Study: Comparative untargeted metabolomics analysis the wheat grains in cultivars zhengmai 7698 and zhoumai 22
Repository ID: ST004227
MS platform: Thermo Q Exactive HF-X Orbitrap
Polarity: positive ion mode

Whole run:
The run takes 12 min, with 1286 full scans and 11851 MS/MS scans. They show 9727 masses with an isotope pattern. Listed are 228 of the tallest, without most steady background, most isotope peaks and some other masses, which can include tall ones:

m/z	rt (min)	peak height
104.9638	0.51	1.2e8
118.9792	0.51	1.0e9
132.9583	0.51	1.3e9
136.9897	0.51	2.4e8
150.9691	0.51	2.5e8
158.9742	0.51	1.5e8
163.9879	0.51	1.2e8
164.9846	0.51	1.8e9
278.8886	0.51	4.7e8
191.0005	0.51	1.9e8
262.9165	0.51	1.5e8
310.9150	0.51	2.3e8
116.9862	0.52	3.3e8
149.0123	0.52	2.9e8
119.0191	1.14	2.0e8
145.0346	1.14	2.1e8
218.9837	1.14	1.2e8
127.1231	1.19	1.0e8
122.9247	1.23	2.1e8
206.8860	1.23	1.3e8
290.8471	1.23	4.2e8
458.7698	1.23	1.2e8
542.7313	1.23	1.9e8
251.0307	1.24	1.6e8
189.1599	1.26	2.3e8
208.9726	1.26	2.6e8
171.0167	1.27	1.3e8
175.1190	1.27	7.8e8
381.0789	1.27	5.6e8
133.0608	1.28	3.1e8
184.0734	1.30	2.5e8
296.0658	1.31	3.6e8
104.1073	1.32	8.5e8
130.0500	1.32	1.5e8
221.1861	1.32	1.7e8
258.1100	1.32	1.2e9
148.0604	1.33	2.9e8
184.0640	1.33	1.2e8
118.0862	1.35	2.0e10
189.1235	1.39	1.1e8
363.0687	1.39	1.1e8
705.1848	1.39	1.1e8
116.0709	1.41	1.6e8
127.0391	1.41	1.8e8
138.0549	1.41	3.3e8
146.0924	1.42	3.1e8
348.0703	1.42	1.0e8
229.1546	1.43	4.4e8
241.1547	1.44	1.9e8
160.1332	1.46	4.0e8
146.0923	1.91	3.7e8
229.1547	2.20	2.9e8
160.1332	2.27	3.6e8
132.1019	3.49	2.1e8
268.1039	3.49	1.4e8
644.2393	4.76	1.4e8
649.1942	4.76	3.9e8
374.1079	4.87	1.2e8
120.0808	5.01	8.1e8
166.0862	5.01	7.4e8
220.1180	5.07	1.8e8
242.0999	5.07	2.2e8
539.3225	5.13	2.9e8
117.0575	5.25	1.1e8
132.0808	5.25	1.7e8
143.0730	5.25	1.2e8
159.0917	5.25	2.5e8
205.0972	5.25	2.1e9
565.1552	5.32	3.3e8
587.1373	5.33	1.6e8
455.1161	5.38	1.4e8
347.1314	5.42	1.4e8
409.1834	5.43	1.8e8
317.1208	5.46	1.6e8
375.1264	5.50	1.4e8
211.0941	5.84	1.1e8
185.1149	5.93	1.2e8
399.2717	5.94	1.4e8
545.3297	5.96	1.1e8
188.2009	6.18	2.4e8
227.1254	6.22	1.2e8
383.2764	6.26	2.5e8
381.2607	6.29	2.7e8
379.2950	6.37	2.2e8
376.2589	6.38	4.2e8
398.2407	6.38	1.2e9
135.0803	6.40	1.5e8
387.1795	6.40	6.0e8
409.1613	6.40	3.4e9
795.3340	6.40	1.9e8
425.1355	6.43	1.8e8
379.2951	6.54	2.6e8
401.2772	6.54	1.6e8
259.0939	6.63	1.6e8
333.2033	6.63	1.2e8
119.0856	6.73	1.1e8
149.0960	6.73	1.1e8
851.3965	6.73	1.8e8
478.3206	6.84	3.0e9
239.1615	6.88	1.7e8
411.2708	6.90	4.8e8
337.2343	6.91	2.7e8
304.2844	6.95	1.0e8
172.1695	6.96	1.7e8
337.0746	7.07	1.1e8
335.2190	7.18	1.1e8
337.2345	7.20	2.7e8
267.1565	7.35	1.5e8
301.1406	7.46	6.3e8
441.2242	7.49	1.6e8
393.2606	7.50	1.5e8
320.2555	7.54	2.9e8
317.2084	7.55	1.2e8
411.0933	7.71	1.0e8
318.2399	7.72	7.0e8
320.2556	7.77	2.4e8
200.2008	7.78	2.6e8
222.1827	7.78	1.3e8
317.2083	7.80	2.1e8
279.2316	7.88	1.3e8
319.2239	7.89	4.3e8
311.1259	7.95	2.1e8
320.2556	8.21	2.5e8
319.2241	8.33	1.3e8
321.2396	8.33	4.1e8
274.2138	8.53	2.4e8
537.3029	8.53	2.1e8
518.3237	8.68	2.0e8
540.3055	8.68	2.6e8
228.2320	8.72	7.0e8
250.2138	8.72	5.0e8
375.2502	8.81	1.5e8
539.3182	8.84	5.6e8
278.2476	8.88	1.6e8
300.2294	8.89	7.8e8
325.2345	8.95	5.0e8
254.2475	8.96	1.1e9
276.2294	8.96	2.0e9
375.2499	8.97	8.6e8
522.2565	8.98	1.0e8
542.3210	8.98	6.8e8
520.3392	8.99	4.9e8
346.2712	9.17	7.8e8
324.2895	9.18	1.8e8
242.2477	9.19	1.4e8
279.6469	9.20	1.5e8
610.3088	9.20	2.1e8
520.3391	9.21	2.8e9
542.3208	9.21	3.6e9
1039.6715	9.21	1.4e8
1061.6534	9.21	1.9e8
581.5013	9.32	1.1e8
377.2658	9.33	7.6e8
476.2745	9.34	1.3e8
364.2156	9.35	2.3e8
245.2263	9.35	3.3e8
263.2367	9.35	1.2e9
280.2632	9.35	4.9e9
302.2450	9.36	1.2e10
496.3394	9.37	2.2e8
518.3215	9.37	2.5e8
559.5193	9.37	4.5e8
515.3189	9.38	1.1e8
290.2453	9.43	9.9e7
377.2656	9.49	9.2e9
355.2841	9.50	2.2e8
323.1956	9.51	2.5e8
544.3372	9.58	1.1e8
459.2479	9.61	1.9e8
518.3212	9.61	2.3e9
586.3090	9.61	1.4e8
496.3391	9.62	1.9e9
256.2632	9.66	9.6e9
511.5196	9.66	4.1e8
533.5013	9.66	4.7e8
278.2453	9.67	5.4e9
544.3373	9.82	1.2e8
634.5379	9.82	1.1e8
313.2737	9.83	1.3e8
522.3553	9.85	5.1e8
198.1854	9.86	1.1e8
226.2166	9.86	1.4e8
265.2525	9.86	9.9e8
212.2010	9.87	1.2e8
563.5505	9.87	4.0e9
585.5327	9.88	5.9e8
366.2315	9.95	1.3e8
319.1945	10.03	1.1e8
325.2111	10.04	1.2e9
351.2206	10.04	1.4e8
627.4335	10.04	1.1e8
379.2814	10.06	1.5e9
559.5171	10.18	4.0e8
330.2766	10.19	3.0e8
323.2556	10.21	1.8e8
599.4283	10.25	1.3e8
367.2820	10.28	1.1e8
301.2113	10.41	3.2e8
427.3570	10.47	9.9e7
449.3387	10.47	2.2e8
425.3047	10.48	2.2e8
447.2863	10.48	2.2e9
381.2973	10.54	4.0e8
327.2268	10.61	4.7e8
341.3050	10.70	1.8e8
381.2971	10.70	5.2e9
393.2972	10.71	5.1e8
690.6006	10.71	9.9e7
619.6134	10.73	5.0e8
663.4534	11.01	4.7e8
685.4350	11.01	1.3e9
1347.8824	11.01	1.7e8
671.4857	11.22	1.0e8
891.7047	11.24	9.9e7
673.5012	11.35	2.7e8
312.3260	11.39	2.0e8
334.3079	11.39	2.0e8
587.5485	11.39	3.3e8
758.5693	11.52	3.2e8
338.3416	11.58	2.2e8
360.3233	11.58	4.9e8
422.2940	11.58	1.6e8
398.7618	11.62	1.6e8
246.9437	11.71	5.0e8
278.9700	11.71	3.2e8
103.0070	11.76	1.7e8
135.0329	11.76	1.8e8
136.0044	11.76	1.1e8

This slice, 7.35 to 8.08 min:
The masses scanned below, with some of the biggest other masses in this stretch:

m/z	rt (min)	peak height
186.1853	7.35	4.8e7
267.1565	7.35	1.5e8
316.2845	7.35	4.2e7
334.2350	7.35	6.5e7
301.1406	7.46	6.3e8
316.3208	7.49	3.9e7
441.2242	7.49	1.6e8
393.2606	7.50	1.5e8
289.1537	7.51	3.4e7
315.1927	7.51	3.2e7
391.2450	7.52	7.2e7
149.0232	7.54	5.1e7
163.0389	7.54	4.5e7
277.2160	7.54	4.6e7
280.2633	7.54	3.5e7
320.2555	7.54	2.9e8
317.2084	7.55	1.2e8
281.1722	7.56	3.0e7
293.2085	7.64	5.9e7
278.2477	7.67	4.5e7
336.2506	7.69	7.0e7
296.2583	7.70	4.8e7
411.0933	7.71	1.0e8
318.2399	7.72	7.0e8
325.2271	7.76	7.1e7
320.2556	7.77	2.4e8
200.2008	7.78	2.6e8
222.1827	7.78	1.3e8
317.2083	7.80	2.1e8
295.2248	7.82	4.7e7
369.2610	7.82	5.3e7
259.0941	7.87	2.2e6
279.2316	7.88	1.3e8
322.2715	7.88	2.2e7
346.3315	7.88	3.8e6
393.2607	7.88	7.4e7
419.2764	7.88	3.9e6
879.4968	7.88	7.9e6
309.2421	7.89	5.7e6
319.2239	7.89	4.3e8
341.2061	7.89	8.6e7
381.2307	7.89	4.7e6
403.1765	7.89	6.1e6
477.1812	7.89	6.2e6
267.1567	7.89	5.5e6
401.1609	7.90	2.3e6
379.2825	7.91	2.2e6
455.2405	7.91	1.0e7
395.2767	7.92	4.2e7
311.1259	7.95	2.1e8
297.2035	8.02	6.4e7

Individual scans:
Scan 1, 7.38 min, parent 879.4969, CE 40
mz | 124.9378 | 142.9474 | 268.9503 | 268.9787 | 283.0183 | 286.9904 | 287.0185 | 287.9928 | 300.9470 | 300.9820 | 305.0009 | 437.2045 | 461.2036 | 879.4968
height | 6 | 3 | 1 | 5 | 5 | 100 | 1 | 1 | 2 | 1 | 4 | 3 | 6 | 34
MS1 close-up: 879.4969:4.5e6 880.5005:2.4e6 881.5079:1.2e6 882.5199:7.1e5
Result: Tentatively the lipid PI 36:5 (C45H77O13P, [M+Na]+). A better scan would help confirm this.

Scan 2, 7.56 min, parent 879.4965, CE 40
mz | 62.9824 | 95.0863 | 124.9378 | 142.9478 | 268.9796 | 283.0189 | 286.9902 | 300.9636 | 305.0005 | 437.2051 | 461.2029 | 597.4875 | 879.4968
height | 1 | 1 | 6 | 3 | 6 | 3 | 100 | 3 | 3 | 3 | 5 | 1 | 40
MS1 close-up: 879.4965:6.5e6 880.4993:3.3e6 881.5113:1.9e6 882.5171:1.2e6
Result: C45H77NaO13P+; most likely C45H77O13P as [M+Na]+. No structure assigned. Class: Glycerophospholipids. A better scan would help confirm this.

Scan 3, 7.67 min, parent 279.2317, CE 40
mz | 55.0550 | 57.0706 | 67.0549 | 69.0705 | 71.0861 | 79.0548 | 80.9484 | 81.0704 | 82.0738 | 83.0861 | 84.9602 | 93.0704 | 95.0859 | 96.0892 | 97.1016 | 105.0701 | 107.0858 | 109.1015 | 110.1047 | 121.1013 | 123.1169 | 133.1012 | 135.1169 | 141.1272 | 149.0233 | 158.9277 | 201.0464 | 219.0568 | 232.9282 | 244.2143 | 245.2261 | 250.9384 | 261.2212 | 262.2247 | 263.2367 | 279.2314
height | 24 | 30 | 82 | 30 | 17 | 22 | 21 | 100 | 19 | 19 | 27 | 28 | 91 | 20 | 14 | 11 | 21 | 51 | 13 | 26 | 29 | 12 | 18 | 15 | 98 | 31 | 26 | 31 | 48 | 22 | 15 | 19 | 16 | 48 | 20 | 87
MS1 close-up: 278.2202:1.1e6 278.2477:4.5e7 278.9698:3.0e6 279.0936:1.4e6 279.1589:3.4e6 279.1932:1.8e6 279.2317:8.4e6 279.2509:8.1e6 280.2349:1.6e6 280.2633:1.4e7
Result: Ion formula C18H31O2+; adduct and structure open. Class: Fatty Acyls. May be an in-source fragment.
Peak formulas, by exact mass:
- 55.0550 C4H7+
- 57.0706 C4H9+
- 67.0549 C5H7+
- 69.0705 C5H9+
- 71.0861 C5H11+
- 79.0548 C6H7+
- 81.0704 C6H9+
- 83.0861 C6H11+
- 93.0704 C7H9+
- 95.0859 C7H11+
- 97.1016 C7H13+
- 105.0701 C8H9+
- 107.0858 C8H11+
- 109.1015 C8H13+
- 121.1013 C9H13+
- 123.1169 C9H15+
- 133.1012 C10H13+
- 135.1169 C10H15+
- 141.1272 C9H17O+
- 261.2212 C18H29O+
- 279.2314 C18H31O2+ precursor

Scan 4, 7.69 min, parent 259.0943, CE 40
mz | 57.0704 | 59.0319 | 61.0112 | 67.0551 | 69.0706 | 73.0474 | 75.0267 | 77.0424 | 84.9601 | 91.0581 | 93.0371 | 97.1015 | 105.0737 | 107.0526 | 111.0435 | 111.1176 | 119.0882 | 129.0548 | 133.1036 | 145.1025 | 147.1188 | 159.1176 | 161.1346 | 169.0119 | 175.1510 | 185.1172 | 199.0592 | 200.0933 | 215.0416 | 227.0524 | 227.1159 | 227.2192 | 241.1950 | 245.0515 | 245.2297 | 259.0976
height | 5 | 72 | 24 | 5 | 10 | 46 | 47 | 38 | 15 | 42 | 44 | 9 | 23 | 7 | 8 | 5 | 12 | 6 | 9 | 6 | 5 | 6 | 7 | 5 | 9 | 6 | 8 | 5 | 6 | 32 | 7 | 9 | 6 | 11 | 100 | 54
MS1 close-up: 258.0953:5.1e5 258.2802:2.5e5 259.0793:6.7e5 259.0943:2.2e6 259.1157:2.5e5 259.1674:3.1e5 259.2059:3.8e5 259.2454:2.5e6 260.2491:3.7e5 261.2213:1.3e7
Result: Low-mass fragments fit 159.1176 C12H15+, 129.0548 C6H9O3+, 97.1015 C7H13+, 69.0706 C5H9+. The spectrum may be mixed.

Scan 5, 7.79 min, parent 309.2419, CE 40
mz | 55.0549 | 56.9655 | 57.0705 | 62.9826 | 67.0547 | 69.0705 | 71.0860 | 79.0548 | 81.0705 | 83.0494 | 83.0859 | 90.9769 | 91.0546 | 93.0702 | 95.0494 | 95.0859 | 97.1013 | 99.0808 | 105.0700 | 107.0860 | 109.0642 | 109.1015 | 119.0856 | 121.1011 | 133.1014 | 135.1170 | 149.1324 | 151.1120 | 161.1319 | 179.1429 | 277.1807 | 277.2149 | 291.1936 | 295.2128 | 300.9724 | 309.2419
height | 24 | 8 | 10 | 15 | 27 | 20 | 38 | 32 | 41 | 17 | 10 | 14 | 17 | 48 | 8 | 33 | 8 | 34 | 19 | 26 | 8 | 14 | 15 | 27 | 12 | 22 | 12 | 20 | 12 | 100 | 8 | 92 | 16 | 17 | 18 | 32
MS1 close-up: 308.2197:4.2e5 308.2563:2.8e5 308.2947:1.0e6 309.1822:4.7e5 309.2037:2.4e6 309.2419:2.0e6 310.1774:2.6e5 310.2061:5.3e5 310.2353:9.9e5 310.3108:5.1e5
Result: Tentatively the lipid FA 18:3;O methyl ester (C19H32O3, [M+H]+). The spectrum may be mixed.
Peak formulas, by exact mass:
- 55.0549 C4H7+
- 57.0705 C4H9+
- 67.0547 C5H7+
- 69.0705 C5H9+
- 71.0860 C5H11+
- 79.0548 C6H7+
- 81.0705 C6H9+
- 83.0494 C5H7O+
- 83.0859 C6H11+
- 91.0546 C7H7+
- 93.0702 C7H9+
- 95.0494 C6H7O+
- 95.0859 C7H11+
- 97.1013 C7H13+
- 99.0808 C6H11O+
- 105.0700 C8H9+
- 107.0860 C8H11+
- 109.0642 C7H9O+
- 109.1015 C8H13+
- 119.0856 C9H11+
- 121.1011 C9H13+
- 133.1014 C10H13+
- 135.1170 C10H15+
- 149.1324 C11H17+
- 151.1120 C10H15O+
- 161.1319 C12H17+
- 179.1429 C12H19O+
- 309.2419 C19H33O3+ precursor

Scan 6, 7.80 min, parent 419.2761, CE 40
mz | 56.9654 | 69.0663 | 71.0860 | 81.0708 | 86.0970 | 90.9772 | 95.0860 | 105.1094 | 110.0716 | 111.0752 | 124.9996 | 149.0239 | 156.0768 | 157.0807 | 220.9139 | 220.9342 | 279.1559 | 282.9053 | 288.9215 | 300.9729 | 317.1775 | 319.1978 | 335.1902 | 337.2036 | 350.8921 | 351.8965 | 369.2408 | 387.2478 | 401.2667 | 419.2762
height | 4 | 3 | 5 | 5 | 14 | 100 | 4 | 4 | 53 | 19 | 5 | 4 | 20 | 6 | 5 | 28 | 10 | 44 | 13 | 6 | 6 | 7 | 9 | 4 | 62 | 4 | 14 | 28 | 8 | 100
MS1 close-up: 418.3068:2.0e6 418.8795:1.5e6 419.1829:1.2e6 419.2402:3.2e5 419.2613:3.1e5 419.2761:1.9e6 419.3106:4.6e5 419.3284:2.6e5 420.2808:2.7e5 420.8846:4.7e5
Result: Low-mass fragments fit 156.0768 C6H10N3O2+, 110.0716 C5H8N3+, 86.0970 C5H12N+. Commonly read as 110.0716 (histidine immonium), though other structures fit. The spectrum may be mixed.

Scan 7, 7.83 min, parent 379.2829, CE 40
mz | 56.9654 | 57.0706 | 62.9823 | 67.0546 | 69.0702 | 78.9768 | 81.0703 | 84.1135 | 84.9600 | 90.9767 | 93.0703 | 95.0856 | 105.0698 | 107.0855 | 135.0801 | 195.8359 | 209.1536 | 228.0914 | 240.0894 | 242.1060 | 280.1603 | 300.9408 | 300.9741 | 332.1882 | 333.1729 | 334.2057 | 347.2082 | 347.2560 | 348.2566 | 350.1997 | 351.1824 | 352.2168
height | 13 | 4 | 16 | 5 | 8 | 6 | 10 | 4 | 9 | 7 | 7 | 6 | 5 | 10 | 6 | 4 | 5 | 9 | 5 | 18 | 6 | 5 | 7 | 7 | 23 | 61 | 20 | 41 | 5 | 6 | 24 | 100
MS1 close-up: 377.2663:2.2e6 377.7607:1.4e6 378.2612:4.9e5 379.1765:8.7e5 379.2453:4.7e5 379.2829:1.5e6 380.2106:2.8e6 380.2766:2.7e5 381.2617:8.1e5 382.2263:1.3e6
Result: Low-mass fragments fit 107.0855 C8H11+, 95.0856 C7H11+, 93.0703 C7H9+, 81.0703 C6H9+, 69.0702 C5H9+, 67.0546 C5H7+.

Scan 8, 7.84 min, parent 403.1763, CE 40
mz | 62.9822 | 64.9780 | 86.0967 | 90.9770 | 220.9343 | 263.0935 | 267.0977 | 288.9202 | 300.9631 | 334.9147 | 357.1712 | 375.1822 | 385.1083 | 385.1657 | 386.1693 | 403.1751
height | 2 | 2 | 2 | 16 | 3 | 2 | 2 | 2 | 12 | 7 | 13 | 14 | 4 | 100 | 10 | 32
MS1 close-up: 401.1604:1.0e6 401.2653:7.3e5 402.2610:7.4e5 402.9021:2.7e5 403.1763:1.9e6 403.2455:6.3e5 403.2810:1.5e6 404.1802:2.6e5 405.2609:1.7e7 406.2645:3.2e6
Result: Reads as iron adduct ion (FeC18H35O6+). The spectrum may be mixed.

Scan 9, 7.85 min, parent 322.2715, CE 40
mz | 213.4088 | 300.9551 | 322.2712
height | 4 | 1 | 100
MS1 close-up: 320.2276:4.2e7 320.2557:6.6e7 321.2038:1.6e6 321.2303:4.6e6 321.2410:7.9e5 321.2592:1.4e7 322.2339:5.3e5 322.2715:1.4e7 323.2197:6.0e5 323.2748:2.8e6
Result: Best ion formula, uncertain: C18H37NNaO2+. Another ion of the same compound would help confirm this.

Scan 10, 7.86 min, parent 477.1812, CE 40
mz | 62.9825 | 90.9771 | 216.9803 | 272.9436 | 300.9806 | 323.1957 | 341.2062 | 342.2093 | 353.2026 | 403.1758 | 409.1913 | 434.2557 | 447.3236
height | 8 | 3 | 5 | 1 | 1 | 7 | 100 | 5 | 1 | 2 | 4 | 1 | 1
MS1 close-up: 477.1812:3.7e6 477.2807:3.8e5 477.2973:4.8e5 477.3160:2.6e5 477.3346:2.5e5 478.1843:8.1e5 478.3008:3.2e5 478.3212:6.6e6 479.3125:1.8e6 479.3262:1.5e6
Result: Unknown.

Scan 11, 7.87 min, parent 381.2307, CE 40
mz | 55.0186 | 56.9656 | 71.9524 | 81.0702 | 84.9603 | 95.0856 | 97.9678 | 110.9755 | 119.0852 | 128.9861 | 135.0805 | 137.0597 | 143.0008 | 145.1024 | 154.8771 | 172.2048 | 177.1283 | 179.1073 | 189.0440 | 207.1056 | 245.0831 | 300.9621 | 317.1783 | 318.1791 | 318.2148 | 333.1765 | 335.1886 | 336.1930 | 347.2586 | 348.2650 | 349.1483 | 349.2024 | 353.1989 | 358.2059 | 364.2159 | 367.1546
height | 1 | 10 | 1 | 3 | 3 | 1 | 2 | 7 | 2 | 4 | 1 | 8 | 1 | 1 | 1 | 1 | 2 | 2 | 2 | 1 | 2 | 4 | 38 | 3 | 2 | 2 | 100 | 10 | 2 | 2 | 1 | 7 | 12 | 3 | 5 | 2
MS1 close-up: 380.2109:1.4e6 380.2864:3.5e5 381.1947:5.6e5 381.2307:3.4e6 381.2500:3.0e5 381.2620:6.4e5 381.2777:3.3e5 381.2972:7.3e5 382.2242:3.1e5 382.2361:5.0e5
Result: Mass differences fit C2H6O to 335.1886. Tentative formulas, best first: C18H37O6S+ 0.73. If right, neutral C18H36O6S, [M+H]+. If C18H37O6S+: peaks explained: 353.1989 C16H33O6S+, 335.1886 C16H31O5S+, 317.1783 C16H29O4S+, 137.0597 C8H9O2+, 110.9755 CH3O4S+.

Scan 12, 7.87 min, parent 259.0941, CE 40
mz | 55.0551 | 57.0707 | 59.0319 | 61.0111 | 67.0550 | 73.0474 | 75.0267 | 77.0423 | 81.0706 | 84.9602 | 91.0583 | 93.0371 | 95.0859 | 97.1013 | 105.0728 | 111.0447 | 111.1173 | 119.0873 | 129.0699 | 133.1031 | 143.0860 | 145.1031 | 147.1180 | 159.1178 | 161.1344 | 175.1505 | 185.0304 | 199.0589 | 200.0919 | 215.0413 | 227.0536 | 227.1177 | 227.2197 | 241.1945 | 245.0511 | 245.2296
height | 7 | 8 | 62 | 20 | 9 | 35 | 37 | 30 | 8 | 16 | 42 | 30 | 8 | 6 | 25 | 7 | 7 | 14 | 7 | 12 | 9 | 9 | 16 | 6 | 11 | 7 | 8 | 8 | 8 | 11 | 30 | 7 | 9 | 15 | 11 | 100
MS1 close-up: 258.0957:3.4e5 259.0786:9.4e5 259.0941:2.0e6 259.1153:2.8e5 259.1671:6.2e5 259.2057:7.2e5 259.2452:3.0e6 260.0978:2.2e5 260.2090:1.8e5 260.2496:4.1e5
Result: Best ion formula, uncertain: C13H16NaO4+. The call may need more than this one scan. Much of the strong signal is not assigned to this ion. The spectrum may be mixed.

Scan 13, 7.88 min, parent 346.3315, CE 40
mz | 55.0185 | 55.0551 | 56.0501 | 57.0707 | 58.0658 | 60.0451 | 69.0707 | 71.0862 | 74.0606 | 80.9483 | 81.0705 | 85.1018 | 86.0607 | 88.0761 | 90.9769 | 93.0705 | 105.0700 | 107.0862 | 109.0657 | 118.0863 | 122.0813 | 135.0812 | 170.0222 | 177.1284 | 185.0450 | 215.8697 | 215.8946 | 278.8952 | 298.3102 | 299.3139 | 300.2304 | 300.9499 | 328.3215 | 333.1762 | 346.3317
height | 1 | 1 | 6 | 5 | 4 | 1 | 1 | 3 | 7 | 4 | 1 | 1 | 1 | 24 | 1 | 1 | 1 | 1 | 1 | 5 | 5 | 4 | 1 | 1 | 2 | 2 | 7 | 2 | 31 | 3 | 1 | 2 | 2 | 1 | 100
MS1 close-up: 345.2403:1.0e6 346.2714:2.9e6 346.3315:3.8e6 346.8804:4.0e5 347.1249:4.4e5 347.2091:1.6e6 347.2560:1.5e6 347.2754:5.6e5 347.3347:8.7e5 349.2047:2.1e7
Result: Tentatively N,N-bis(2-hydroxyethyl)hexadecan-1-amine oxide, CCCCCCCCCCCCCCCC[N+]([O-])(CCO)CCO or a related isomer (C20H43NO3, [M+H]+). Class: Organonitrogen compounds.
Peak formulas, by exact mass:
- 56.0501 C3H6N+
- 57.0707 C4H9+
- 58.0658 C3H8N+
- 71.0862 C5H11+
- 74.0606 C3H8NO+
- 86.0607 C4H8NO+
- 88.0761 C4H10NO+
- 93.0705 C7H9+
- 118.0863 C5H12NO2+
- 122.0813 C4H12NO3+
- 298.3102 C19H40NO+
- 328.3215 C20H42NO2+
- 346.3317 C20H44NO3+ precursor

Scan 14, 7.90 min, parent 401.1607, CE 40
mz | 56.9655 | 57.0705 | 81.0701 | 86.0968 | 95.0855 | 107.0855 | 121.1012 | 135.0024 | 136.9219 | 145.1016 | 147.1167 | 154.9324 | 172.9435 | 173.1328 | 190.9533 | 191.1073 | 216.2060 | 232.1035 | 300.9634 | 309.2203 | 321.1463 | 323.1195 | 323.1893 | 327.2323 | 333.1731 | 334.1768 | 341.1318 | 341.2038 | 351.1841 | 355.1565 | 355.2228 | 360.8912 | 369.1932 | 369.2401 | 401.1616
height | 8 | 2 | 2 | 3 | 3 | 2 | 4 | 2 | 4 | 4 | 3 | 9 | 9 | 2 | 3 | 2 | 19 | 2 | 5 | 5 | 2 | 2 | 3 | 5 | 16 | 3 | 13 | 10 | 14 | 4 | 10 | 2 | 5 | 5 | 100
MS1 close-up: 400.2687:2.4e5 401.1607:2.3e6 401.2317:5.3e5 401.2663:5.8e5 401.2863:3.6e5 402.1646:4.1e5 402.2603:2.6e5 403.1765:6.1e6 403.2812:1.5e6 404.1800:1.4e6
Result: Mass differences fit CH2O2 to 355.1565. Low-mass fragments fit 173.1328 C13H17+, 147.1167 C11H15+, 145.1016 C11H13+, 121.1012 C9H13+, 107.0855 C8H11+, 95.0855 C7H11+, 86.0968 C5H12N+, 81.0701 C6H9+, 57.0705 C4H9+.

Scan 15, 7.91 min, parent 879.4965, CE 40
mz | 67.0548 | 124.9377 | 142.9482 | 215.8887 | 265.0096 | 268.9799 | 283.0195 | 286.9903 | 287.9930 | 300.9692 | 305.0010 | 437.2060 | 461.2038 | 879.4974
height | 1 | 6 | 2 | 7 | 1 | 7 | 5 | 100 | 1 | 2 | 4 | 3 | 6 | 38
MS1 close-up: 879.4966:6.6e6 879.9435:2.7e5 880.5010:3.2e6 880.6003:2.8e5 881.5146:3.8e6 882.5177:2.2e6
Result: C45H77NaO13P+; most likely C45H77O13P as [M+Na]+. No structure assigned. Class: Glycerophospholipids. A better scan would help confirm this.
Peak formulas, by exact mass:
- 283.0195 C6H13NaO9P+
- 879.4974 C45H77NaO13P+ precursor

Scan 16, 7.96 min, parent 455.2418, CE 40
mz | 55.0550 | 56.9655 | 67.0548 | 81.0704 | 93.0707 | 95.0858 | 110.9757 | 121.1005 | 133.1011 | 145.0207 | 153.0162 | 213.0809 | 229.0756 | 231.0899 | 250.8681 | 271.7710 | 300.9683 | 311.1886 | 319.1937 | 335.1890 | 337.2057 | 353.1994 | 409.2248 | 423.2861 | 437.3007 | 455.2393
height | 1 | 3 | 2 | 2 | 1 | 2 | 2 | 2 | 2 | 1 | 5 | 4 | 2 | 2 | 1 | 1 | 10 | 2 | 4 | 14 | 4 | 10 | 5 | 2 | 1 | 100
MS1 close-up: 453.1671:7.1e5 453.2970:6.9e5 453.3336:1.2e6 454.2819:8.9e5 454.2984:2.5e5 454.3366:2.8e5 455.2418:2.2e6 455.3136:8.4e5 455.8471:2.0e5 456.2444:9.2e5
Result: Best ion formula, uncertain: C25H36NaO6+. A better scan would help confirm this.

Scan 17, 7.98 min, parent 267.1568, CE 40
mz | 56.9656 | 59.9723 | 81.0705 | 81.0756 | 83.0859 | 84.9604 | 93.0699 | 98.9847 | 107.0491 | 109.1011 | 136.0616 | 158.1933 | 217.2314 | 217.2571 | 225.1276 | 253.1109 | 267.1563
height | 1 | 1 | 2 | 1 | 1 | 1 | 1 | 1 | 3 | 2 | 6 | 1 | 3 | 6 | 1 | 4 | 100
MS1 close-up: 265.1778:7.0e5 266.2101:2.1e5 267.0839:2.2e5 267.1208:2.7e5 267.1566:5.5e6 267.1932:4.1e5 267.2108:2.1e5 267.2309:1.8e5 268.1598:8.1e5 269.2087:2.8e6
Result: Low-mass fragments fit 109.1011 C8H13+, 83.0859 C6H11+, 81.0705 C6H9+.

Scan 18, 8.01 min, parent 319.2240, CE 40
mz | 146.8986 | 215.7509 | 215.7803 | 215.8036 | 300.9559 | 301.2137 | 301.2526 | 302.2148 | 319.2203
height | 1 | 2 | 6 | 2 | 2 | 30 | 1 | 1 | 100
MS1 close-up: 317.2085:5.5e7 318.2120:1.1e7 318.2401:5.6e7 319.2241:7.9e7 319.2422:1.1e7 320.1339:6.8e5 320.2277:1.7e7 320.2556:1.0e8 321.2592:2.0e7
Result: Mass differences fit H2O to 301.2137. Tentative formulas, best first: C15H31N2O5+ 0.12.

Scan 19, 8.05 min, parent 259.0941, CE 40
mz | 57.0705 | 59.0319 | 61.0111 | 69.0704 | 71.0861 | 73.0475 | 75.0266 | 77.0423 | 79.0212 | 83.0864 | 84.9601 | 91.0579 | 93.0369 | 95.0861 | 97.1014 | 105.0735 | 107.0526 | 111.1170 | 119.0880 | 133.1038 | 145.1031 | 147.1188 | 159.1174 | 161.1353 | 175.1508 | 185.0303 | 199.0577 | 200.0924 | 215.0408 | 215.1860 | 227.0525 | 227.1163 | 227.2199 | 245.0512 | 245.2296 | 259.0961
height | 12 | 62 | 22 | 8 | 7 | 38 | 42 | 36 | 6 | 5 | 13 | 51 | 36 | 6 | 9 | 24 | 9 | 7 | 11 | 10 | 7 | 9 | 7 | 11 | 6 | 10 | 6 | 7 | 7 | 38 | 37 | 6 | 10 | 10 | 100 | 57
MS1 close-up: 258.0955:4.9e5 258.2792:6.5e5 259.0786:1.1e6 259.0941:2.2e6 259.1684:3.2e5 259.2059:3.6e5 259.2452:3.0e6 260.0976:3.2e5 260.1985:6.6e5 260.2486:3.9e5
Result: Best ion formula, uncertain: C13H16NaO4+. The call may need more than this one scan. Much of the strong signal is not assigned to this ion. The spectrum may be mixed.

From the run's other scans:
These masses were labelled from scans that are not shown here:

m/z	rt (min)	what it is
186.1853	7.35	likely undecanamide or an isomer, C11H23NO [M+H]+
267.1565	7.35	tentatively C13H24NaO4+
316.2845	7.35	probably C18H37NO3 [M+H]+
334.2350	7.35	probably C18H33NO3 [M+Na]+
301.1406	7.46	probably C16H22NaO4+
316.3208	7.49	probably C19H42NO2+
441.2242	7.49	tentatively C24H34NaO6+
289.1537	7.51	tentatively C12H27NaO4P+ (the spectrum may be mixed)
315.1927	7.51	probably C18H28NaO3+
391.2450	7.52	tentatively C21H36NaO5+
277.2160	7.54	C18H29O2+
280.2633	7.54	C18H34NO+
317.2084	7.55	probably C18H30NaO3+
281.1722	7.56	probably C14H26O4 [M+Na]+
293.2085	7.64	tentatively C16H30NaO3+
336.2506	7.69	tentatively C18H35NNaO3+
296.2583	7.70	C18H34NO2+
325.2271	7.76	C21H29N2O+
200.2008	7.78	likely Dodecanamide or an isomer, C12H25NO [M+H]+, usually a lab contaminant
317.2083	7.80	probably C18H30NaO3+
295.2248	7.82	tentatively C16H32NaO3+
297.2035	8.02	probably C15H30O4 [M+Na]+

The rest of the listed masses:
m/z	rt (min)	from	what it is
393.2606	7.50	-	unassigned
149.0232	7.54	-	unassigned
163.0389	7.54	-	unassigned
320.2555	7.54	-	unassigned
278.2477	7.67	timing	probably [M+H-H2O]+ of the molecule that gives 296.2583 (C18H33NO2)
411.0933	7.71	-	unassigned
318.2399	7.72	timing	probably [M+Na]+ of the molecule that gives 296.2583 (C18H33NO2)
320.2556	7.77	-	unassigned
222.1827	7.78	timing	probably [M+Na]+ of the molecule that gives 200.2008 (likely Dodecanamide or an isomer), usually a lab contaminant
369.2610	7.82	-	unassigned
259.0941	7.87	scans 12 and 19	tentatively C13H16NaO4+ (the spectrum may be mixed)
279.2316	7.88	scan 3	C18H31O2+
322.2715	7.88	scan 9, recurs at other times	tentatively C18H37NNaO2+ (perhaps background, or a peak's tail)
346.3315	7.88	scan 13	tentatively N,N-bis(2-hydroxyethyl)hexadecan-1-amine oxide or an isomer, C20H43NO3 [M+H]+, usually a lab contaminant
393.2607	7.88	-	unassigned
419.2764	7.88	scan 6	unassigned
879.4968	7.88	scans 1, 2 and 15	tentatively PI 36:5, C45H77O13P [M+Na]+
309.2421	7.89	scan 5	tentatively FA 18:3;O methyl ester, C19H32O3 [M+H]+ (the spectrum may be mixed)
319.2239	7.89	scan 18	unassigned
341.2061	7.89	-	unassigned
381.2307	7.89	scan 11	unassigned
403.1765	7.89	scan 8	probably an iron adduct ion
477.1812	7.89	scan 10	unassigned
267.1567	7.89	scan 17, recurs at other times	unassigned (perhaps background, or a peak's tail)
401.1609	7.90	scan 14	unassigned
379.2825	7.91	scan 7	unassigned
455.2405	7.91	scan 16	tentatively C25H36NaO6+
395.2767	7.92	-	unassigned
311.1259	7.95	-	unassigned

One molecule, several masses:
- At 7.70 min, 3 masses probably come from one molecule, C18H33NO2: 296.2583 [M+H]+, 318.2399 [M+Na]+ and 278.2477 [M+H-H2O]+.
- At 7.78 min, 2 masses probably come from one molecule, likely Dodecanamide or an isomer (C12H25NO), usually a lab contaminant: 200.2008 [M+H]+ and 222.1827 [M+Na]+.